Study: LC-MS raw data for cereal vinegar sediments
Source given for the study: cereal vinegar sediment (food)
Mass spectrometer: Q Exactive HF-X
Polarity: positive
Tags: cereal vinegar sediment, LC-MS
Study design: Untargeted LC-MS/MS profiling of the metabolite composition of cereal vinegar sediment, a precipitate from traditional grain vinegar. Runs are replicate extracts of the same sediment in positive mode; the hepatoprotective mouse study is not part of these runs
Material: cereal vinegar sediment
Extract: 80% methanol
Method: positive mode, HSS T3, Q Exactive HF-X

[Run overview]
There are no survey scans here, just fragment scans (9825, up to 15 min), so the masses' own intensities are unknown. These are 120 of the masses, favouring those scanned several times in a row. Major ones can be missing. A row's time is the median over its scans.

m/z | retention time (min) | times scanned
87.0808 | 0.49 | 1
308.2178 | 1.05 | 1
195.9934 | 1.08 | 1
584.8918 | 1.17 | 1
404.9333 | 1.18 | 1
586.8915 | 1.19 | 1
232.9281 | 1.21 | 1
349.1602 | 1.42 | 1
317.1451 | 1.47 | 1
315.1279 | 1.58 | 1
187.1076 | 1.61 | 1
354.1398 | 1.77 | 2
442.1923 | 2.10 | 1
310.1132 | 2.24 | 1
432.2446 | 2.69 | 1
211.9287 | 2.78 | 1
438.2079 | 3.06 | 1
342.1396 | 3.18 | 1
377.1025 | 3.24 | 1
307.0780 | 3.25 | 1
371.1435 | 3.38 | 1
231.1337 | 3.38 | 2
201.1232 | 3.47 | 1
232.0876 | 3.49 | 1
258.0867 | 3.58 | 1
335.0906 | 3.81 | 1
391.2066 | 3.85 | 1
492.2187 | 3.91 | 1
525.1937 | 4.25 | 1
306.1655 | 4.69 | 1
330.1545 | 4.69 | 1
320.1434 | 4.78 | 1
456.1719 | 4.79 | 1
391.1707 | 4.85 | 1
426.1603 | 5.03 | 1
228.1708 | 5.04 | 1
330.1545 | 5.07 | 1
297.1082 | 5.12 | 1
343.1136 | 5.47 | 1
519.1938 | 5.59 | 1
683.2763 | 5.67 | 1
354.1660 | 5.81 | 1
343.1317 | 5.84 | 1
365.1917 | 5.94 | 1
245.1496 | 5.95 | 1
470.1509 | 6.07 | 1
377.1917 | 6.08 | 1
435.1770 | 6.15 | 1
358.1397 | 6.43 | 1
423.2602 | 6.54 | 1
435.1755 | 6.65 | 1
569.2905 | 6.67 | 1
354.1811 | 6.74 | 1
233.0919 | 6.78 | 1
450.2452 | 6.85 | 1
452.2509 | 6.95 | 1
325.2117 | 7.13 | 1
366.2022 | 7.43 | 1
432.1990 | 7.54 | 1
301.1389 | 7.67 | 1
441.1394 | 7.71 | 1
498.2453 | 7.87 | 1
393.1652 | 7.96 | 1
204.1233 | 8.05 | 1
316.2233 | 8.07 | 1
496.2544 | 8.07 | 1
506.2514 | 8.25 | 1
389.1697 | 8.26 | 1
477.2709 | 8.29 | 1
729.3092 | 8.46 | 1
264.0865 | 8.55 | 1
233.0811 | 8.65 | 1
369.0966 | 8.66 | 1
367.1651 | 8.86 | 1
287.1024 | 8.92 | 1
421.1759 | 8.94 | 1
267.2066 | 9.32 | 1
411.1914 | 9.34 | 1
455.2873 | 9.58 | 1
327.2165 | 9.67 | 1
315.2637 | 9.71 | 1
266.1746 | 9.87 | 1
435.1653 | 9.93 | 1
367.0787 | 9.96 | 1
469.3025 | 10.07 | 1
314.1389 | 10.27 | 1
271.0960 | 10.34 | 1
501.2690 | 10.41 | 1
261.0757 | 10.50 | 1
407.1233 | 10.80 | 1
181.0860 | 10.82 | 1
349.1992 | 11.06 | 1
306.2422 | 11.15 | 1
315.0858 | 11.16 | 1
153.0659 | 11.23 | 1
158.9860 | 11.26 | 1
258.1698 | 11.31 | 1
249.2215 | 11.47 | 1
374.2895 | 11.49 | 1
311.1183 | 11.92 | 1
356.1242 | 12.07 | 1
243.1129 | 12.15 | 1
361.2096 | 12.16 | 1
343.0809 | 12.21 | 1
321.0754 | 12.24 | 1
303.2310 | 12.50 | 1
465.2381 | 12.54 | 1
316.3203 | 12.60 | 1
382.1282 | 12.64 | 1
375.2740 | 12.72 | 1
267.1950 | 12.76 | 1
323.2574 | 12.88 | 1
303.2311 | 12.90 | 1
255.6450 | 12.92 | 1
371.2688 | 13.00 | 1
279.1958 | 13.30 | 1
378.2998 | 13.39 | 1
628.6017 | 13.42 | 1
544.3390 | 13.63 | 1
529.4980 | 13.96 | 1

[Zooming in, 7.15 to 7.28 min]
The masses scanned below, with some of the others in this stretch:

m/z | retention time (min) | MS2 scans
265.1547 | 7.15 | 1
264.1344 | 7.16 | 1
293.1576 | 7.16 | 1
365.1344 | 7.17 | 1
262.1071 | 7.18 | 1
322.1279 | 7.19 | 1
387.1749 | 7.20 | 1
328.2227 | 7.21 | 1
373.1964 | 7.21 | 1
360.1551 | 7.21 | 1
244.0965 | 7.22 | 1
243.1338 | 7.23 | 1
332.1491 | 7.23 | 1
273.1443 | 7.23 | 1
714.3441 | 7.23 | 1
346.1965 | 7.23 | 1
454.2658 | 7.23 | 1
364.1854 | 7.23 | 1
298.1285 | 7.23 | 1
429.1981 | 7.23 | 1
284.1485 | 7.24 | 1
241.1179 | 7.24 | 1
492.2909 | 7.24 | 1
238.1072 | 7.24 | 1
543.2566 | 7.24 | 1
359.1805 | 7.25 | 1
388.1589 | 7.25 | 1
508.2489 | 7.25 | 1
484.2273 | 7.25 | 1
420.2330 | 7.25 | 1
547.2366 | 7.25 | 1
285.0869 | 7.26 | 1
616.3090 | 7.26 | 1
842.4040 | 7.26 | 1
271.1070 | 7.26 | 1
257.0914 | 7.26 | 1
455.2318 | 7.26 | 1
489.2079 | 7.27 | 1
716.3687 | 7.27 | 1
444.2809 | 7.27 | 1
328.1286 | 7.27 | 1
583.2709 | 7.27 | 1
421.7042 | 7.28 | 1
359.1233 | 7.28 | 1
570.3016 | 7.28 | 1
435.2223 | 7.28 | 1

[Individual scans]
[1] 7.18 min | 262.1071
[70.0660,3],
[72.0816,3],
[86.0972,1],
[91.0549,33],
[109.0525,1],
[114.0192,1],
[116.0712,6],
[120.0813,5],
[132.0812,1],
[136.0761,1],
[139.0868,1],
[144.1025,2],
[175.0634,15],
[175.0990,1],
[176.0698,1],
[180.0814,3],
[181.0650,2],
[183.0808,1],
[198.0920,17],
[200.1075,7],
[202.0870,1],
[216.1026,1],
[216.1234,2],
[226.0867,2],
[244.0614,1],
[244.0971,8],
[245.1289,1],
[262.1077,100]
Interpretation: C14H16NO4+; most likely C14H15NO4 as [M+H]+. No structure assigned. Estimated probability 0.95.

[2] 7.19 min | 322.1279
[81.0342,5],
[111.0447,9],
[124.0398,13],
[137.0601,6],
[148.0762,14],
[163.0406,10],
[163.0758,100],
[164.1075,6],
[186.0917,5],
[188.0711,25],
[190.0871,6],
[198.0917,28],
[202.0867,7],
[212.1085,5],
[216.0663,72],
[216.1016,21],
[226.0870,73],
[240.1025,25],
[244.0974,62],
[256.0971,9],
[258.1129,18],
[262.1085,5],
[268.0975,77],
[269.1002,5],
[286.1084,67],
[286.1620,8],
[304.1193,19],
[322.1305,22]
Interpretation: Assigned ions: 268.0975 C16H14NO3+, 226.0870 C14H12NO2+, 216.0663 C12H10NO3+, 163.0758 C10H11O2+. C16H20NO6+; most likely C16H19NO6 as [M+H]+. No structure assigned. Estimated probability 0.86.

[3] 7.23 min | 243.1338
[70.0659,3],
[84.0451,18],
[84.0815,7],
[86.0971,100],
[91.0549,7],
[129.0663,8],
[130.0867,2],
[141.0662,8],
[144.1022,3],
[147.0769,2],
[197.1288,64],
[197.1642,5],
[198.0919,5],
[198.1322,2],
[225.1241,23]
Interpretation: C11H19N2O4+; most likely C11H18N2O4 as [M+H]+. No structure assigned. Estimated probability 0.82. Class: Carboxylic acids and derivatives.
Ranked candidates for C11H18N2O4 [M+H]+: 3-(5-butan-2-yl-3,6-dioxopiperazin-2-yl)propanoic acid, CCC(C)C1NC(=O)C(CCC(=O)O)NC1=O 0.04; PyroglutamylIsoleucine, CCC(C)C(NC(=O)C1CCC(=O)N1)C(=O)O 0.04; Pyroglutamylleucine, CC(C)CC(NC(=O)C1CCC(=O)N1)C(=O)O 0.04; something else 0.88

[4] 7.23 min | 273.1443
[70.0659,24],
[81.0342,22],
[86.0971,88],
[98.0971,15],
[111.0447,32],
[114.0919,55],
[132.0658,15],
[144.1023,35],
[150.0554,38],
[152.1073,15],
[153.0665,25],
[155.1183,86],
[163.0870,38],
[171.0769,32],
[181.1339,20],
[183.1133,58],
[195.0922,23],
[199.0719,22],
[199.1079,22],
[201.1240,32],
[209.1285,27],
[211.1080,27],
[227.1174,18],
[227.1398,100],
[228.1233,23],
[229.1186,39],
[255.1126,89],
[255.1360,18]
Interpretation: The ion is C12H21N2O5+. Estimated probability 0.99. Class: Carboxylic acids and derivatives.

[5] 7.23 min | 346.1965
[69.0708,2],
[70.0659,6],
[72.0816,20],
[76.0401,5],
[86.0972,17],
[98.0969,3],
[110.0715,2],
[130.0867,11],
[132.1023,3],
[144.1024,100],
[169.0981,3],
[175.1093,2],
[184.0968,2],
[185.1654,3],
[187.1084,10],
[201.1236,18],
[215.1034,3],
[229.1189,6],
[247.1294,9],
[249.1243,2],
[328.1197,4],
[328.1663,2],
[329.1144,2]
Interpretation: C15H28N3O6+; most likely C15H27N3O6 as [M+H]+. No structure assigned. A better scan would help confirm this. Estimated probability 0.79.

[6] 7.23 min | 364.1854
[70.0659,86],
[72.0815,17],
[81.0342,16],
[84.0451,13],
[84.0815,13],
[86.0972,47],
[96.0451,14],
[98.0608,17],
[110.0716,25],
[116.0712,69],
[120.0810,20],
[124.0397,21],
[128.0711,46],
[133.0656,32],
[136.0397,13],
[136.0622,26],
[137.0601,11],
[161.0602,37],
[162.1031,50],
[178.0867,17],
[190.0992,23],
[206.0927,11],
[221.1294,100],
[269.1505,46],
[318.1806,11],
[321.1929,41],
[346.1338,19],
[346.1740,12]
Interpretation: Precursor loses CH2O2 to 318.1806. Ranked ion formulas (unconfirmed): C18H26N3O5+, score 0.68. Top candidate: [M+H]+ of C18H25N3O5. Assuming C18H26N3O5+: assigned ions: 221.1294 C12H17N2O2+, 70.0659 C4H8N+. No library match.

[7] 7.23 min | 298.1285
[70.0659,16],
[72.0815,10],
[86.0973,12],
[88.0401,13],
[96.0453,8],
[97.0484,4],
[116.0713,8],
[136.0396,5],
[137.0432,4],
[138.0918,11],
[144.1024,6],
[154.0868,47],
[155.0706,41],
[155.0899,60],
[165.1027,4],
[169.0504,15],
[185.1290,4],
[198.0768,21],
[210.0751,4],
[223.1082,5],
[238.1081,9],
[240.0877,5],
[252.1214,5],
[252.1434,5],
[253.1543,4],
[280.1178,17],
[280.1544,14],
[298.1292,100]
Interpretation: Precursor loses C2H4O2 to 238.1081. Tentative composition C14H20NO6+. Estimated probability 0.72.

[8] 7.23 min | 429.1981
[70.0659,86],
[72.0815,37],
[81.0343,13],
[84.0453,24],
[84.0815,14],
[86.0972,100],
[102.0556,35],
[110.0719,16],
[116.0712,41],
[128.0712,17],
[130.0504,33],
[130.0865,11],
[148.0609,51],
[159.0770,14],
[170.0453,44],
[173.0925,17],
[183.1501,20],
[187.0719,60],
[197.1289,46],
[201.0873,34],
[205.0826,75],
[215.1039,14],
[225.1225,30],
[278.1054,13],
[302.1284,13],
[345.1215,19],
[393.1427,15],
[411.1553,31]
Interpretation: By mass alone: 116.0712 C5H10NO2+, 102.0556 C4H8NO2+, 86.0972 C5H12N+, 72.0815 C4H10N+, 70.0659 C4H8N+. Often a marker: 86.0972 (leucine or isoleucine immonium), 70.0659 (proline immonium); isomers are possible. Ranked ion formulas (unconfirmed): C18H29N4O8+, score 0.16. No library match.

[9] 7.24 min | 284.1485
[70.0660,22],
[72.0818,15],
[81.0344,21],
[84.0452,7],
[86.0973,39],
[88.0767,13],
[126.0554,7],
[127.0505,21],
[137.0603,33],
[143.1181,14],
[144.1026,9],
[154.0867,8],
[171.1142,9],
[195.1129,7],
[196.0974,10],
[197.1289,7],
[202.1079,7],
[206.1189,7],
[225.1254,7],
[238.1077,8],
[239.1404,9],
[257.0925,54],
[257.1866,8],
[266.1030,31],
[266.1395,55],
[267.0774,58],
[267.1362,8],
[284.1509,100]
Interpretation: Precursor loses H2O to 266.1395, C2H6O to 238.1077. Tentative composition C14H22NO5+. A better scan would help confirm this. Estimated probability 0.64.

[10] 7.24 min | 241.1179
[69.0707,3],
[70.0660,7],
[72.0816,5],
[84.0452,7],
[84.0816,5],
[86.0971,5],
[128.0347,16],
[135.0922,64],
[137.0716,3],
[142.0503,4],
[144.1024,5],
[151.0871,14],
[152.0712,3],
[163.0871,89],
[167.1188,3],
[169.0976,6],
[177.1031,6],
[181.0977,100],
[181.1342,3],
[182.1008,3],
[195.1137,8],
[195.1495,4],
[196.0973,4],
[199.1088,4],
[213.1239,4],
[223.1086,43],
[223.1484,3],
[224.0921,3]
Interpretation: The ion is C11H17N2O4+. Estimated probability 1.00.

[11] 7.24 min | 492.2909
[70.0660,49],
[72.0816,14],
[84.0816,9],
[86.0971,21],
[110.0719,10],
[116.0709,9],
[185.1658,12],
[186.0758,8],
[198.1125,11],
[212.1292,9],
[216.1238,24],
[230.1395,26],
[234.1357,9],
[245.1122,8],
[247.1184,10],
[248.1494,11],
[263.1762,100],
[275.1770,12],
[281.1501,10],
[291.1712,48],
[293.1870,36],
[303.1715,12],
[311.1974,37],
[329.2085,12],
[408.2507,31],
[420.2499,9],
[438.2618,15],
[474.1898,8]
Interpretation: Precursor loses 3 H2O to 438.2618. Assigned product ions: 263.1762 C15H23N2O2+, 70.0660 C4H8N+. C22H42N3O9+; most likely C22H41N3O9 as [M+H]+. No structure assigned. Estimated probability 0.78.
Ranked candidates for C22H41N3O9 [M+H]+: CC(C)CC(NC(=O)C(NCC(=O)C(O)C(O)C(O)CO)C(C)C)C(=O)NC(C(=O)O)C(C)C (in silico) 0.12; something else 0.88

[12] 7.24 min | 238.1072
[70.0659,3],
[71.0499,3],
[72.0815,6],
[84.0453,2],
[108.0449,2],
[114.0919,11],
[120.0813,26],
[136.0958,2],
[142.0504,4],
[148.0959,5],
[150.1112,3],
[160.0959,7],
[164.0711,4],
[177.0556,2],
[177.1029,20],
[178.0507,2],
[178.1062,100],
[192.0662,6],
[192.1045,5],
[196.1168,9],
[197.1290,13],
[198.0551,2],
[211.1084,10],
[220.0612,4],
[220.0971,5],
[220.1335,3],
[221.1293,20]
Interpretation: The ion is C12H16NO4+. A better scan would help confirm this.

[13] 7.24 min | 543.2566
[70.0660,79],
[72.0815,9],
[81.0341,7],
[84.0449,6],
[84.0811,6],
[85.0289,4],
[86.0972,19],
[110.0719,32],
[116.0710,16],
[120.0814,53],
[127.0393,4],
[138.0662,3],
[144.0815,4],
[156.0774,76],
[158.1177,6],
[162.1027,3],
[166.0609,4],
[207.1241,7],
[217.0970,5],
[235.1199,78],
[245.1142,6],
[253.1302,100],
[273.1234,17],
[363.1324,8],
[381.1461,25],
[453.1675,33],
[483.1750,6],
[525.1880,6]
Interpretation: By mass alone: 156.0774 C6H10N3O2+, 120.0814 C8H10N+, 110.0719 C5H8N3+, 86.0972 C5H12N+, 70.0660 C4H8N+. Often a marker: 120.0814 (phenylalanine immonium), 110.0719 (histidine immonium), 86.0972 (leucine or isoleucine immonium); isomers are possible. No formula scored well. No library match.

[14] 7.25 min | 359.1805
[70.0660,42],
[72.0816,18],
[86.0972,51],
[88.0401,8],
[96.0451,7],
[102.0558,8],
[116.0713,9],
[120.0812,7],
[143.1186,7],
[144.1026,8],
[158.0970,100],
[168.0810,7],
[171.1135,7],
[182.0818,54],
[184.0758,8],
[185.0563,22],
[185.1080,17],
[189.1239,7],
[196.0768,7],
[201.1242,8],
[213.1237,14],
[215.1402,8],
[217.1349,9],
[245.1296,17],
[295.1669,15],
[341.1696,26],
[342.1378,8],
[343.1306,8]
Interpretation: Precursor loses CH2O2 + H2O to 295.1669, C6H10O4 to 213.1237. Tentative composition C16H27N2O7+. Another ion of the same compound would help confirm this. Estimated probability 0.70.

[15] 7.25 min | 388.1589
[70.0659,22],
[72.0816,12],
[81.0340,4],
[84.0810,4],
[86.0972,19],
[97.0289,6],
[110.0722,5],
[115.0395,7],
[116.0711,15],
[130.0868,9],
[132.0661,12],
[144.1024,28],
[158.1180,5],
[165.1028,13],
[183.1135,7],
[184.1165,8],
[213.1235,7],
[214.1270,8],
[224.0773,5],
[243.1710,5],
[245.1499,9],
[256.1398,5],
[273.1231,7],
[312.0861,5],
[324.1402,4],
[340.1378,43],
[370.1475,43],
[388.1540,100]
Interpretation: By mass alone: 165.1028 C9H13N2O+, 144.1024 C7H14NO2+, 116.0711 C5H10NO2+, 86.0972 C5H12N+, 70.0659 C4H8N+. Often a marker: 86.0972 (leucine or isoleucine immonium), 70.0659 (proline immonium); isomers are possible. No formula scored well. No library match.

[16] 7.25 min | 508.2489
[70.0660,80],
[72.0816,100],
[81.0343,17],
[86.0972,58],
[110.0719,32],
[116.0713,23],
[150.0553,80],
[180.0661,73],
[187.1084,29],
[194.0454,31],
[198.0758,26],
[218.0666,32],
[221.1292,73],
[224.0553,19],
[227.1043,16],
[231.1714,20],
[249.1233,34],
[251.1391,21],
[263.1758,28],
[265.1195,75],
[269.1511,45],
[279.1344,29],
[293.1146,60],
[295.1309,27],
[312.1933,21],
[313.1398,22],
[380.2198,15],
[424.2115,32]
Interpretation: By mass alone: 116.0713 C5H10NO2+, 110.0719 C5H8N3+, 86.0972 C5H12N+, 72.0816 C4H10N+, 70.0660 C4H8N+. Often a marker: 110.0719 (histidine immonium), 86.0972 (leucine or isoleucine immonium), 70.0660 (proline immonium); isomers are possible. No formula scored well. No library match.

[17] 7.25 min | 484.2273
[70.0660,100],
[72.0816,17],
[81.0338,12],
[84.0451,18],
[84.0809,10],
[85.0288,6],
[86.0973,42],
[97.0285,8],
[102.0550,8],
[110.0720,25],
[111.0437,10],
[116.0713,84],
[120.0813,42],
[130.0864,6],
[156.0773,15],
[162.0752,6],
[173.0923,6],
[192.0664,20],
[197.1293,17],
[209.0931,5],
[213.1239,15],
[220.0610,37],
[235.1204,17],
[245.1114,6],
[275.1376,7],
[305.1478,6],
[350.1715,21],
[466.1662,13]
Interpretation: Tentative composition C22H34N3O9+. Estimated probability 0.53.

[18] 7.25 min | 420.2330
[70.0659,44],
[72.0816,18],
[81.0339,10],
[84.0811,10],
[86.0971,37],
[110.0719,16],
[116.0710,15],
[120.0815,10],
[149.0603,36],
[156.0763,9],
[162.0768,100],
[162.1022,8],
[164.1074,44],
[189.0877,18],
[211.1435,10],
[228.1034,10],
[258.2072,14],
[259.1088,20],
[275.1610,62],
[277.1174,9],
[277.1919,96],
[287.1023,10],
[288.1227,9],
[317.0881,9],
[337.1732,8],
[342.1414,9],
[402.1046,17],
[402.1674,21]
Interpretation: Tentative composition C18H34N3O8+. Another ion of the same compound would help confirm this. Estimated probability 0.52.

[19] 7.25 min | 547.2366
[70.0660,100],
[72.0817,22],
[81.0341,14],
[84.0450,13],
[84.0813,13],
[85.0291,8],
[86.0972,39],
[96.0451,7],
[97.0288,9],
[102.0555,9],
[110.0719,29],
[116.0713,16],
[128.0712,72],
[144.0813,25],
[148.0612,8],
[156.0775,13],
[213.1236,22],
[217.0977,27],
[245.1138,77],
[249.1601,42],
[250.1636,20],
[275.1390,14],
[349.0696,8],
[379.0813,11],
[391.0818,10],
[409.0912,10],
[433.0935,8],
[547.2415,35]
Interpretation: By mass alone: 144.0813 C10H10N+, 128.0712 C6H10NO2+, 110.0719 C5H8N3+, 86.0972 C5H12N+, 70.0660 C4H8N+. Often a marker: 110.0719 (histidine immonium), 86.0972 (leucine or isoleucine immonium), 70.0660 (proline immonium); isomers are possible. No formula scored well. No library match.

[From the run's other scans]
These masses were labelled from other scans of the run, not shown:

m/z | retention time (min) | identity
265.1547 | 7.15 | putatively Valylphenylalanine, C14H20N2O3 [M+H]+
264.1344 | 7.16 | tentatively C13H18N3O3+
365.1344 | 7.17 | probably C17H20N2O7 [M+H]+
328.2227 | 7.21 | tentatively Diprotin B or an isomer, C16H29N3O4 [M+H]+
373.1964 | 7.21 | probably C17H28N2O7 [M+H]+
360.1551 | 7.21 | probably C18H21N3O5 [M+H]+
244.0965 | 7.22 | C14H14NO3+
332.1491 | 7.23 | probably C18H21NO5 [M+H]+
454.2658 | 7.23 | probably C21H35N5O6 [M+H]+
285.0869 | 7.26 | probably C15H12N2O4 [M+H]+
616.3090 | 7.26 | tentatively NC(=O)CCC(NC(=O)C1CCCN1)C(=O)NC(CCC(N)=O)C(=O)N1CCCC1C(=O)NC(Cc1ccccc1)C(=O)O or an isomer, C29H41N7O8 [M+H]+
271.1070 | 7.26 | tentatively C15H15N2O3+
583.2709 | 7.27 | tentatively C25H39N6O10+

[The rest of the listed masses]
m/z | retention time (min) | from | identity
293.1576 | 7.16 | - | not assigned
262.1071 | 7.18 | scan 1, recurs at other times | probably C14H15NO4 [M+H]+ (perhaps background, or a peak's tail)
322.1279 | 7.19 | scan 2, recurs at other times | probably C16H19NO6 [M+H]+ (perhaps background, or a peak's tail)
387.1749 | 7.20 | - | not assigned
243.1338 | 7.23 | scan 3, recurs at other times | probably C11H18N2O4 [M+H]+ (perhaps background, or a peak's tail)
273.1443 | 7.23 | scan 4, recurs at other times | C12H21N2O5+ (perhaps background, or a peak's tail)
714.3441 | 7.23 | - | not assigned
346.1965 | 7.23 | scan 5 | probably C15H27N3O6 [M+H]+
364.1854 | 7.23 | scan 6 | not assigned
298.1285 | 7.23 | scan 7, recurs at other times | tentatively C14H20NO6+ (perhaps background, or a peak's tail)
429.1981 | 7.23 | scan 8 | not assigned
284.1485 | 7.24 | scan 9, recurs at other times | tentatively C14H22NO5+ (perhaps background, or a peak's tail)
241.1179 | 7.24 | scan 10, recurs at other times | C11H17N2O4+ (perhaps background, or a peak's tail)
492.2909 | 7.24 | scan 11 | probably C22H41N3O9 [M+H]+
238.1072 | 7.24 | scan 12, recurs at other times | probably C12H16NO4+ (perhaps background, or a peak's tail)
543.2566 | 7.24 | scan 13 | not assigned
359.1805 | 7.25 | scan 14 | tentatively C16H27N2O7+
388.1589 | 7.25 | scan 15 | not assigned
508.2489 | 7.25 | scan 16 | not assigned
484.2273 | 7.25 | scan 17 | tentatively C22H34N3O9+
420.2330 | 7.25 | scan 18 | tentatively C18H34N3O8+
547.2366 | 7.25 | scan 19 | not assigned
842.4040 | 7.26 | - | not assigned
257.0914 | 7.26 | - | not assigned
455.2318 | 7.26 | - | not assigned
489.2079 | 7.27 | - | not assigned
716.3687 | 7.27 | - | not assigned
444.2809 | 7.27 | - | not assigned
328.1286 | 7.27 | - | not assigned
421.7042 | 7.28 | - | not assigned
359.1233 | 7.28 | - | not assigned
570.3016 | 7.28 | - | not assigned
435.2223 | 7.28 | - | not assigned